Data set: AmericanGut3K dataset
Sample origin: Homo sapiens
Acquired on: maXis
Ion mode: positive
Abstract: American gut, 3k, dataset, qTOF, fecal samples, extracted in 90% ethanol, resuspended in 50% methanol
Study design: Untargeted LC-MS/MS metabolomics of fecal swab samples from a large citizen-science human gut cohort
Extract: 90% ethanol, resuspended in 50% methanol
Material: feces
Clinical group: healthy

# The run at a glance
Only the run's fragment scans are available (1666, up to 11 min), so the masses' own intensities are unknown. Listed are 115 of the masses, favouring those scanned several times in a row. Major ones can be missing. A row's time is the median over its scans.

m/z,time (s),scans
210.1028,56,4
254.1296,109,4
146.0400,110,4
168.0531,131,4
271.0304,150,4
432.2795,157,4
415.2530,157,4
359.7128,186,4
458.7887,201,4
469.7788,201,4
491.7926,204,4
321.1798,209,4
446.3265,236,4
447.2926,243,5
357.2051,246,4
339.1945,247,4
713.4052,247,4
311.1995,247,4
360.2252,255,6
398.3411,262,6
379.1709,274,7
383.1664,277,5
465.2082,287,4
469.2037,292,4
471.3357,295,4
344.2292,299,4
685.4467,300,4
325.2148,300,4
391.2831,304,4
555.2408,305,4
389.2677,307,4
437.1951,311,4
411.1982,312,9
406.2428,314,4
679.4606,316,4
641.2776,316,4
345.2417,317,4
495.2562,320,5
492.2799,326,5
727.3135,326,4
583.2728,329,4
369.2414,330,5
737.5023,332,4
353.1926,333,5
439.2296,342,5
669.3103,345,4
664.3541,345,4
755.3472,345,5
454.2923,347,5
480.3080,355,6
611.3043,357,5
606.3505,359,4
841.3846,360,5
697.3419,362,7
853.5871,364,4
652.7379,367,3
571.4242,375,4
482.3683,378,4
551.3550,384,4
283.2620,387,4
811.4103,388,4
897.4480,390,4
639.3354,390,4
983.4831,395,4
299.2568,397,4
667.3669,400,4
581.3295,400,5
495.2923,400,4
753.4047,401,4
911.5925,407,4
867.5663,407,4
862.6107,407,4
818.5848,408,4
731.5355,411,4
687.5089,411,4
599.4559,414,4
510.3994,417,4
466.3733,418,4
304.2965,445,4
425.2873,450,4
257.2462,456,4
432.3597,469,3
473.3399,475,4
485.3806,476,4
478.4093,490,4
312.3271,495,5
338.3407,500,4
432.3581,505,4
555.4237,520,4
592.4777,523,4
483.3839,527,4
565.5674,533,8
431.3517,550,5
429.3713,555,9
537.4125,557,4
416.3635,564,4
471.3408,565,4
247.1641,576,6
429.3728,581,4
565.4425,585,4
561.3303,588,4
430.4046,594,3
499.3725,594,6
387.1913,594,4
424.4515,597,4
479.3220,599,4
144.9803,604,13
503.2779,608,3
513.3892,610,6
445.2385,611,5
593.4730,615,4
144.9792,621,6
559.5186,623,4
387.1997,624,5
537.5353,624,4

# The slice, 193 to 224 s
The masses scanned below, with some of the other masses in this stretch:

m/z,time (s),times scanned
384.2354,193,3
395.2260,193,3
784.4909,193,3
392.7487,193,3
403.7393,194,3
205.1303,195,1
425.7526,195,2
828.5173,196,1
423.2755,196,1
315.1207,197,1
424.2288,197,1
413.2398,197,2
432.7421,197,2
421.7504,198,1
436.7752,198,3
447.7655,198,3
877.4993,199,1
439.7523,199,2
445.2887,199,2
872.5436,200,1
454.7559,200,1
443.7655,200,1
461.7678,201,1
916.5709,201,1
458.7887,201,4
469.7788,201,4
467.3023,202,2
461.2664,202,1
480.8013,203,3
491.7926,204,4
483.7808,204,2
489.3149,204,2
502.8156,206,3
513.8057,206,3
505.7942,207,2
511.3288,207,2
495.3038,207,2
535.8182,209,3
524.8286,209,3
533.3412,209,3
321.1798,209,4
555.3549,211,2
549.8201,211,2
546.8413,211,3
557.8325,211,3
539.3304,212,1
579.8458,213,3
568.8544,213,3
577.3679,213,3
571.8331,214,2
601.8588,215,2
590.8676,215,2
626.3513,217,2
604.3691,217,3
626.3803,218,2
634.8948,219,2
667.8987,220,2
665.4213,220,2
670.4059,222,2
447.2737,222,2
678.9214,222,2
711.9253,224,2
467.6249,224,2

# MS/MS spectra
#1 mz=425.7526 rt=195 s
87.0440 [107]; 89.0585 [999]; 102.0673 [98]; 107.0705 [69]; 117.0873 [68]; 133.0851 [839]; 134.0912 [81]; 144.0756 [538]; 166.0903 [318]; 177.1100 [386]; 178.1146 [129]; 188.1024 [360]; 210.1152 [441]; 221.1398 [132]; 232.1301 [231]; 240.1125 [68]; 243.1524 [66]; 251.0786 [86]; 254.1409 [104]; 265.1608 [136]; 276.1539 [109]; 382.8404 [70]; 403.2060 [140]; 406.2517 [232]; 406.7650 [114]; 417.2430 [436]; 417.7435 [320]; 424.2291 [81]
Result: By mass alone: 144.0756 C5H10N3O2+, 107.0705 C4H11O3+, 89.0585 C4H9O2+, 87.0440 C4H7O2+. Possible markers: 89.0585 (polyethylene glycol unit).

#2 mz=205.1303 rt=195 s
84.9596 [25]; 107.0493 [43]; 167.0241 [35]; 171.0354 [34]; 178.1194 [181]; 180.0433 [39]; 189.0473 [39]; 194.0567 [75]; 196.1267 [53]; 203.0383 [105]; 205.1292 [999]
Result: Composition C10H18N2NaO+; not identified further. This scan alone may not settle the call.

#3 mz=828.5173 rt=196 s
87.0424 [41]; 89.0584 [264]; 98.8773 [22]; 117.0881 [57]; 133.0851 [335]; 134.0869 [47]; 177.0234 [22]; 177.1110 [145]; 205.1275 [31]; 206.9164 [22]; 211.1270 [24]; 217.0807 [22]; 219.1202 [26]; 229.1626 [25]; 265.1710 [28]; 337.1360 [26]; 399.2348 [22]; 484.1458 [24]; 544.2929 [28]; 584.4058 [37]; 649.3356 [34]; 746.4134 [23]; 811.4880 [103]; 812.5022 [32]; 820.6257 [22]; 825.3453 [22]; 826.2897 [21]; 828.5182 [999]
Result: Likely OCCOCCOCCOCCOCCOCCOCCOCCOCCOCCOCCOCCOCCOCCOCCOCCOCCOCCO (C36H74O19, [M+NH4]+).
Candidates for C36H74O19 [M+NH4]+, with the chance of each:
- OCCOCCOCCOCCOCCOCCOCCOCCOCCOCCOCCOCCOCCOCCOCCOCCOCCOCCO 71%
- none of these 29%
Assigned peaks:
- m/z 133.0851 C6H13O3+
- m/z 177.1110 C8H17O4+
- m/z 399.2348 C21H35O7+
- m/z 811.4880 C36H75O19+ loss of NH3
- m/z 828.5182 C36H78NO19+ (precursor)

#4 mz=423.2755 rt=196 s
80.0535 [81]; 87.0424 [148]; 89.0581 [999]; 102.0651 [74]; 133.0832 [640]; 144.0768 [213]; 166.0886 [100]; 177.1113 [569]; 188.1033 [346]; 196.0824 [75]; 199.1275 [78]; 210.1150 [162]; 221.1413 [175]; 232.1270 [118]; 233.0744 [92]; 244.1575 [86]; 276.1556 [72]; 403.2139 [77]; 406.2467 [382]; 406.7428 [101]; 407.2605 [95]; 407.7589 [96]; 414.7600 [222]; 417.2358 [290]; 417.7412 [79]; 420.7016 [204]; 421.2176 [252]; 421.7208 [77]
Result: Losses from the precursor: NH3 to 406.2467. By mass alone: 102.0651 C3H8N3O+. Tentative formulas, best first: C17H39N6O4S+ 0.09.

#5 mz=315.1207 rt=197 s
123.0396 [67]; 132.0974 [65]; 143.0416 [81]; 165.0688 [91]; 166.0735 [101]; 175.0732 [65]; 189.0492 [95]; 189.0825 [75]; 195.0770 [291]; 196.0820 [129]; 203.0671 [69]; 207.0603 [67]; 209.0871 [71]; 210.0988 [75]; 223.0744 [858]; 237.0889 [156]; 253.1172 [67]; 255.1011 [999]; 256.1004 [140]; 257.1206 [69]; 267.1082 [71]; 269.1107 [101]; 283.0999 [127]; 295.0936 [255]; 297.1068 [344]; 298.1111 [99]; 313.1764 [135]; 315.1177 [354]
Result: Tentative composition C18H19O5+. This scan alone may not settle the call.
Assigned peaks:
- m/z 165.0688 C13H9+ loss of C5H10O5
- m/z 223.0744 C15H11O2+ loss of C3H8O3
- m/z 255.1011 C16H15O3+ loss of C2H4O2

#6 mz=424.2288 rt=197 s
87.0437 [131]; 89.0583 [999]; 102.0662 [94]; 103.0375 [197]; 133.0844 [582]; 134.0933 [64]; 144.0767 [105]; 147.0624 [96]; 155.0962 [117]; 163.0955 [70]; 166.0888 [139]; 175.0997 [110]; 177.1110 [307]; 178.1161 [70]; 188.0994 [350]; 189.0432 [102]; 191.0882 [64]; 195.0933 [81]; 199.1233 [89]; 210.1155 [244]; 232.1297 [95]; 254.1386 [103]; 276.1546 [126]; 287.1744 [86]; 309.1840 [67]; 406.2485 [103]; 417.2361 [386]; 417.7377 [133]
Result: Likely magnesium adduct ion: MgC16H37N4O5Cl+.

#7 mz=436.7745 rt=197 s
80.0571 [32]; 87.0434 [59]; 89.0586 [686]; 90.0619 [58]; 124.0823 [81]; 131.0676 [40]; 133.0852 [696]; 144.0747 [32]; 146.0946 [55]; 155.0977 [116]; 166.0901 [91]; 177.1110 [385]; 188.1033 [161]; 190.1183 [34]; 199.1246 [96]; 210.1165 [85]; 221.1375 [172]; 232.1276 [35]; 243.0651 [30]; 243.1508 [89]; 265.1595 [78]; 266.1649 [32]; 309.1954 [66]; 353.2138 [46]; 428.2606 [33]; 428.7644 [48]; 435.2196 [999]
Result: By mass alone: 89.0586 C4H9O2+, 87.0434 C4H7O2+. Possible markers: 89.0586 (polyethylene glycol unit).

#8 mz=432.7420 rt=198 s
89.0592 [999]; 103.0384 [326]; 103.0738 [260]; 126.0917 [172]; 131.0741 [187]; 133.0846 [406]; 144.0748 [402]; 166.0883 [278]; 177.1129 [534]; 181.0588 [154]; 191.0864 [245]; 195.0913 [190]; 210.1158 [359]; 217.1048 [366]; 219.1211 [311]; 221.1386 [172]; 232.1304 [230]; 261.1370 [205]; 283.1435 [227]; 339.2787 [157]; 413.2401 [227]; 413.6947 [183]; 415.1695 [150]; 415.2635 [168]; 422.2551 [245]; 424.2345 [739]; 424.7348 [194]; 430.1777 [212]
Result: By mass alone: 126.0917 C7H12NO+, 103.0384 C4H7O3+, 89.0592 C4H9O2+. Possible markers: 89.0592 (polyethylene glycol unit).

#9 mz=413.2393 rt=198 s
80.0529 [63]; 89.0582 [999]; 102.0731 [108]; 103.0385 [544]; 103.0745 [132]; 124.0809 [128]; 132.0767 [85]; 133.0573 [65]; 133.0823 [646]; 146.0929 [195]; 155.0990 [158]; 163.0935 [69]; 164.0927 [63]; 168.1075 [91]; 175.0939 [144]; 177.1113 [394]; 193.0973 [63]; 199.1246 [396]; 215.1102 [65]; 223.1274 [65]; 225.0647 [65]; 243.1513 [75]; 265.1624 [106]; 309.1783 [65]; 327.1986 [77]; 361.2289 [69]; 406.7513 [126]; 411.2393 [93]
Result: Tentative composition C18H37O10+. This scan alone may not settle the call. Some main peaks are unassigned, so the spectrum may be mixed.

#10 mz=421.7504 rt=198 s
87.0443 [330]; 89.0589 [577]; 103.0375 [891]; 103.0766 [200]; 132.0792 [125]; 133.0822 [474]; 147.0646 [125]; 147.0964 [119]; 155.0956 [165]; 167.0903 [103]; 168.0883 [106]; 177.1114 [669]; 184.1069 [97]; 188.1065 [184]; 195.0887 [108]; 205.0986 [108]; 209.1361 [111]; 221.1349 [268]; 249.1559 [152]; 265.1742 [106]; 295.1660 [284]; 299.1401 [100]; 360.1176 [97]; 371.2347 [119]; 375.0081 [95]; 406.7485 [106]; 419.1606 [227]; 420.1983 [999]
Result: By mass alone: 89.0589 C4H9O2+, 87.0443 C4H7O2+. Possible markers: 89.0589 (polyethylene glycol unit).

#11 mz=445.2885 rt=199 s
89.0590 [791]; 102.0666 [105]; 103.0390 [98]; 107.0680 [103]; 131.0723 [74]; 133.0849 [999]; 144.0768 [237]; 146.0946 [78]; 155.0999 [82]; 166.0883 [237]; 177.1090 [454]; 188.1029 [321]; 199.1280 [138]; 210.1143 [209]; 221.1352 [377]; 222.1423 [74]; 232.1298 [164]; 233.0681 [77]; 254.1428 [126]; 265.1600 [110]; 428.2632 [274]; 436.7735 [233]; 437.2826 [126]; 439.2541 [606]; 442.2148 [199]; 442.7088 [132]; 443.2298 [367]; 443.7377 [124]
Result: Losses from the precursor: NH3 to 428.2632. By mass alone: 103.0390 C4H7O3+, 89.0590 C4H9O2+. Possible markers: 89.0590 (polyethylene glycol unit).

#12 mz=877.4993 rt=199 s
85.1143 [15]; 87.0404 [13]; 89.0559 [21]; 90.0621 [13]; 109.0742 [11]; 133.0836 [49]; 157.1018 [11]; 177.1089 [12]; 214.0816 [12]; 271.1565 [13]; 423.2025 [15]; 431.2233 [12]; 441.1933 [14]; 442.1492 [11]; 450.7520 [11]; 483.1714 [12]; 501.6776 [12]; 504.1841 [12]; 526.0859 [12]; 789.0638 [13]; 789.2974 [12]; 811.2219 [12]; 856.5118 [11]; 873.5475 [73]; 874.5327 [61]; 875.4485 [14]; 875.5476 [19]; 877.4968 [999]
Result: Tentative composition C38H78NaO20+. Another ion of the same compound would help confirm this.

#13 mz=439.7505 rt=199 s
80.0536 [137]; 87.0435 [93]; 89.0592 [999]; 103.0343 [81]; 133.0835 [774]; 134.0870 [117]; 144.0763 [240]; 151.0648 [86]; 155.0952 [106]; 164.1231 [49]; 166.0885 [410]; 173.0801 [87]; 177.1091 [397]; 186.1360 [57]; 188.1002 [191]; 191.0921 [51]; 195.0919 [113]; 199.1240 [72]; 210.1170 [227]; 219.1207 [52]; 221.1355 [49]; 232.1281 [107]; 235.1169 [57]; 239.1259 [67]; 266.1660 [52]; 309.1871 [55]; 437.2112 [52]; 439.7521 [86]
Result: By mass alone: 89.0592 C4H9O2+, 87.0435 C4H7O2+. Possible markers: 89.0592 (polyethylene glycol unit).

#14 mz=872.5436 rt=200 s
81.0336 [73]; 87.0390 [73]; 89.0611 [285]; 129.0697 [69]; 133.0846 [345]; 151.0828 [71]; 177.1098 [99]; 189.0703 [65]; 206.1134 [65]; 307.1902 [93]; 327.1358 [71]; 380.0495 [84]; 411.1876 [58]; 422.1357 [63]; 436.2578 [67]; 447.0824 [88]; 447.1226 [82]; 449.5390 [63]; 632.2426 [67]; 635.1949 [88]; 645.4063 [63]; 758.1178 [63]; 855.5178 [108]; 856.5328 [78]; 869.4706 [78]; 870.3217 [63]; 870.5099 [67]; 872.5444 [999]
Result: Tentative composition C38H82NO20+.

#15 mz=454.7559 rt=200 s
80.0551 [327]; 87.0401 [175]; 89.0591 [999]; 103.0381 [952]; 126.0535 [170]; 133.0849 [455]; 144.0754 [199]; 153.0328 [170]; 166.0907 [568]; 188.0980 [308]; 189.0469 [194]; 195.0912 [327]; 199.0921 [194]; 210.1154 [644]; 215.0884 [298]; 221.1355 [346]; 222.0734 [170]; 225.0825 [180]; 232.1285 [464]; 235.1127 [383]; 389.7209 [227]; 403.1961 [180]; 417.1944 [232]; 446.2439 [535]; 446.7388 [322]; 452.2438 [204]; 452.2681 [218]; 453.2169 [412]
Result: By mass alone: 144.0754 C5H10N3O2+, 103.0381 C4H7O3+, 89.0591 C4H9O2+. Possible markers: 89.0591 (polyethylene glycol unit).

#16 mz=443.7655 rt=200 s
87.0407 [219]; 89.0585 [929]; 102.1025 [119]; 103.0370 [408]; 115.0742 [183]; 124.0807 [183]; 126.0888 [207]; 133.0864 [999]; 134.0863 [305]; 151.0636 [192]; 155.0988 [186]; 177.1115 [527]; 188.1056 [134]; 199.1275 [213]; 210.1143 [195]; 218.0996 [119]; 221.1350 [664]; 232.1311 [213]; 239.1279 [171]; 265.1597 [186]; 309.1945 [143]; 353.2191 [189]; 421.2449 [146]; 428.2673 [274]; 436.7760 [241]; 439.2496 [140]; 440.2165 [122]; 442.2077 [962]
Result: By mass alone: 133.0864 C6H13O3+, 102.1025 C4H12N3+. Possible markers: 133.0864 (polyethylene glycol unit).

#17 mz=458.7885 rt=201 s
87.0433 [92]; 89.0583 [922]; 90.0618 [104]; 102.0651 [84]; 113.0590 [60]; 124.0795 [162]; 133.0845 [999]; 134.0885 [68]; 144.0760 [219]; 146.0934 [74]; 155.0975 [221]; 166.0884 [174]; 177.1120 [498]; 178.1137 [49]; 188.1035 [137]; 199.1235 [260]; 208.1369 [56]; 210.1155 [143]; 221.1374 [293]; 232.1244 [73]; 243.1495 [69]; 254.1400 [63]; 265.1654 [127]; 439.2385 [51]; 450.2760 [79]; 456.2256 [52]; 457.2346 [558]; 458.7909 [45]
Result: By mass alone: 144.0760 C5H10N3O2+, 102.0651 C3H8N3O+, 87.0433 C4H7O2+.

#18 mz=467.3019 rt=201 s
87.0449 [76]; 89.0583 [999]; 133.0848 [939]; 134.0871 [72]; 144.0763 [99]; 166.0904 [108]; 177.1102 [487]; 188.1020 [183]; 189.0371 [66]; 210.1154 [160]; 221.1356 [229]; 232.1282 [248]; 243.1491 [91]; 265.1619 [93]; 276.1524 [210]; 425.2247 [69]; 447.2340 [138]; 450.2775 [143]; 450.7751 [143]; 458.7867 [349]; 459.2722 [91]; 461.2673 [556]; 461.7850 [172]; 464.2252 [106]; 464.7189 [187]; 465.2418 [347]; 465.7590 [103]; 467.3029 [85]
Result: Tentative composition C26H43O7+. This scan alone may not settle the call. Some main peaks are unassigned, so the spectrum may be mixed.

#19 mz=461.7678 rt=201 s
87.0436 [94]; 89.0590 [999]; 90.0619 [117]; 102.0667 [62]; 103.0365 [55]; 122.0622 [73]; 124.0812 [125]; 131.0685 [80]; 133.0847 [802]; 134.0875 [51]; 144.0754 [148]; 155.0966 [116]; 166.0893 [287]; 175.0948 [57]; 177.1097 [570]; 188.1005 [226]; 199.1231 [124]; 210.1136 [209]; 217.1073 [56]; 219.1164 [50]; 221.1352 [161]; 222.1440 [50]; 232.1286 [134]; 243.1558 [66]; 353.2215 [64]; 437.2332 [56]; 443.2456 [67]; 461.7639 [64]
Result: By mass alone: 144.0754 C5H10N3O2+, 89.0590 C4H9O2+, 87.0436 C4H7O2+. Possible markers: 89.0590 (polyethylene glycol unit).

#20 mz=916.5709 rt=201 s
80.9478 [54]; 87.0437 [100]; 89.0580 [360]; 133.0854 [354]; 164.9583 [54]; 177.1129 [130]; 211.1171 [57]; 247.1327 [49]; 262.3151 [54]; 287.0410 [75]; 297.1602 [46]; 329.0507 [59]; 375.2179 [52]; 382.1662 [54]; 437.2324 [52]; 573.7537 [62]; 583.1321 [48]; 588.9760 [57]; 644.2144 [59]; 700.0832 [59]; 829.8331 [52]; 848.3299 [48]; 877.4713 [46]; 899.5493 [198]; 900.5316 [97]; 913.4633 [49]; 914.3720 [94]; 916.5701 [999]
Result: Tentative composition C40H86NO21+.

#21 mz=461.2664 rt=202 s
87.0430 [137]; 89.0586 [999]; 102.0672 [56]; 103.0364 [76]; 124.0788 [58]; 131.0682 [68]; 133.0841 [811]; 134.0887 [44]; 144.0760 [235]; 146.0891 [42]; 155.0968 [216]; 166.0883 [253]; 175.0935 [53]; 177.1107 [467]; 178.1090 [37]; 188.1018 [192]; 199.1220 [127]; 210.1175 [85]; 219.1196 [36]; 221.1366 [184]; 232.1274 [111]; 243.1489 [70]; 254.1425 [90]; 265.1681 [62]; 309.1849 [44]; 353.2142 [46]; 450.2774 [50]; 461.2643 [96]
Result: By mass alone: 144.0760 C5H10N3O2+, 89.0586 C4H9O2+, 87.0430 C4H7O2+. Possible markers: 89.0586 (polyethylene glycol unit).

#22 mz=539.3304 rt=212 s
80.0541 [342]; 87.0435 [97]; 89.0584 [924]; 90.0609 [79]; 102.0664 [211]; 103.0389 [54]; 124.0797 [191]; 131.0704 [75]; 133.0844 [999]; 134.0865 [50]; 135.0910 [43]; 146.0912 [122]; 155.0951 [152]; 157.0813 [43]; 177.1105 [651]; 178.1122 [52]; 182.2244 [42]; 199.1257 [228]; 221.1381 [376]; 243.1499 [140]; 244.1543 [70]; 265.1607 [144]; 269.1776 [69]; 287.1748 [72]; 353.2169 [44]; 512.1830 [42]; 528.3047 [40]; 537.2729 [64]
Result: By mass alone: 146.0912 C5H12N3O2+, 131.0704 C6H11O3+, 103.0389 C4H7O3+, 87.0435 C4H7O2+.

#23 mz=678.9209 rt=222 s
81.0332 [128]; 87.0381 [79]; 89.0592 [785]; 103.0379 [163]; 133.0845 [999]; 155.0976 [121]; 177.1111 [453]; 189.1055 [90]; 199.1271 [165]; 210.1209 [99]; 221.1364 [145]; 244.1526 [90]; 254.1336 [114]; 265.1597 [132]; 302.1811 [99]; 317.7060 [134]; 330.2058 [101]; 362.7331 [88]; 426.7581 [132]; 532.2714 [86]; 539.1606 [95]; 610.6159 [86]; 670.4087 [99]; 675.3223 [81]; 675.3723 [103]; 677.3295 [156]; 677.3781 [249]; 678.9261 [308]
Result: By mass alone: 103.0379 C4H7O3+, 89.0592 C4H9O2+. Possible markers: 89.0592 (polyethylene glycol unit).

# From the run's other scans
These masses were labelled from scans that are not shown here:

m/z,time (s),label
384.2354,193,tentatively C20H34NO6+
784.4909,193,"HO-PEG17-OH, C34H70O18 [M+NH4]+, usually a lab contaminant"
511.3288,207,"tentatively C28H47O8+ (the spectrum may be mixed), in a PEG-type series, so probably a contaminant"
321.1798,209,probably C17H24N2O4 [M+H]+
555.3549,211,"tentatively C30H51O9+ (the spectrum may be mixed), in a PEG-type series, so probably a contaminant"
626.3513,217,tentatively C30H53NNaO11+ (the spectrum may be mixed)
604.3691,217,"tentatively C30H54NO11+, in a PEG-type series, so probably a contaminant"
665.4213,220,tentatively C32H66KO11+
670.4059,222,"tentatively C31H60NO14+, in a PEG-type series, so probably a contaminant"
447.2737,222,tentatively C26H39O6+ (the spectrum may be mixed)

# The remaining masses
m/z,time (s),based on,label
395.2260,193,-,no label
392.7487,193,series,"likely an ethoxylated polymer, one of a series with steps of C2H4O"
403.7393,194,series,"likely an ethoxylated polymer, one of a series with steps of C2H4O"
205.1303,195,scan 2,probably C10H18N2NaO+
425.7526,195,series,"likely an ethoxylated polymer, one of a series with steps of C2H4O"
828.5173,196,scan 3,"likely OCCOCCOCCOCCOCCOCCOCCOCCOCCOCCOCCOCCOCCOCCOCCOCCOCCOCCO, C36H74O19 [M+NH4]+, usually a lab contaminant"
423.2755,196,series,"likely an ethoxylated polymer, one of a series with steps of C2H4O"
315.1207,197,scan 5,tentatively C18H19O5+
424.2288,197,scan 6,probably a magnesium adduct ion
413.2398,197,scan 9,tentatively C18H37O10+ (the spectrum may be mixed)
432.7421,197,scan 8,no label
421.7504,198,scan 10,no label
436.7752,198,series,"likely an ethoxylated polymer, one of a series with steps of C2H4O"
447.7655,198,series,"likely an ethoxylated polymer, one of a series with steps of C2H4O"
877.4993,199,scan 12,tentatively C38H78NaO20+
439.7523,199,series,"likely an ethoxylated polymer, one of a series with steps of C2H4O"
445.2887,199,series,"likely an ethoxylated polymer, one of a series with steps of C2H4O"
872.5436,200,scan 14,tentatively C38H82NO20+
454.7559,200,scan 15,no label
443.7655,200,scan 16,no label
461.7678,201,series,"likely an ethoxylated polymer, one of a series with steps of C2H4O"
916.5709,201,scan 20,tentatively C40H86NO21+
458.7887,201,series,"likely an ethoxylated polymer, one of a series with steps of C2H4O"
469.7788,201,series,"likely an ethoxylated polymer, one of a series with steps of C2H4O"
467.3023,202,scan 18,"tentatively C26H43O7+ (the spectrum may be mixed), in a PEG-type series, so probably a contaminant"
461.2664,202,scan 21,no label
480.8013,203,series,"likely an ethoxylated polymer, one of a series with steps of C2H4O"
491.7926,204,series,"likely an ethoxylated polymer, one of a series with steps of C2H4O"
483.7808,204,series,"likely an ethoxylated polymer, one of a series with steps of C2H4O"
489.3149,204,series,"likely an ethoxylated polymer, one of a series with steps of C2H4O"
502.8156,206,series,"likely an ethoxylated polymer, one of a series with steps of C2H4O"
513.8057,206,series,"likely an ethoxylated polymer, one of a series with steps of C2H4O"
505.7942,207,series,"likely an ethoxylated polymer, one of a series with steps of C2H4O"
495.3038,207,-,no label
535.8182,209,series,"likely an ethoxylated polymer, one of a series with steps of C2H4O"
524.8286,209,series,"likely an ethoxylated polymer, one of a series with steps of C2H4O"
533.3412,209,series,"likely an ethoxylated polymer, one of a series with steps of C2H4O"
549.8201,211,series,"likely an ethoxylated polymer, one of a series with steps of C2H4O"
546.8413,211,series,"likely an ethoxylated polymer, one of a series with steps of C2H4O"
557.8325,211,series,"likely an ethoxylated polymer, one of a series with steps of C2H4O"
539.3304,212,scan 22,no label
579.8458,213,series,"likely an ethoxylated polymer, one of a series with steps of C2H4O"
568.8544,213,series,"likely an ethoxylated polymer, one of a series with steps of C2H4O"
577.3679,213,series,"likely an ethoxylated polymer, one of a series with steps of C2H4O"
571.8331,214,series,"likely an ethoxylated polymer, one of a series with steps of C2H4O"
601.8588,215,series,"likely an ethoxylated polymer, one of a series with steps of C2H4O"
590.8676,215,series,"likely an ethoxylated polymer, one of a series with steps of C2H4O"
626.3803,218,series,"likely an ethoxylated polymer, one of a series with steps of C2H4O"
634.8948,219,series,"likely an ethoxylated polymer, one of a series with steps of C2H4O"
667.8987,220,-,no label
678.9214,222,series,"likely an ethoxylated polymer, one of a series with steps of C2H4O"
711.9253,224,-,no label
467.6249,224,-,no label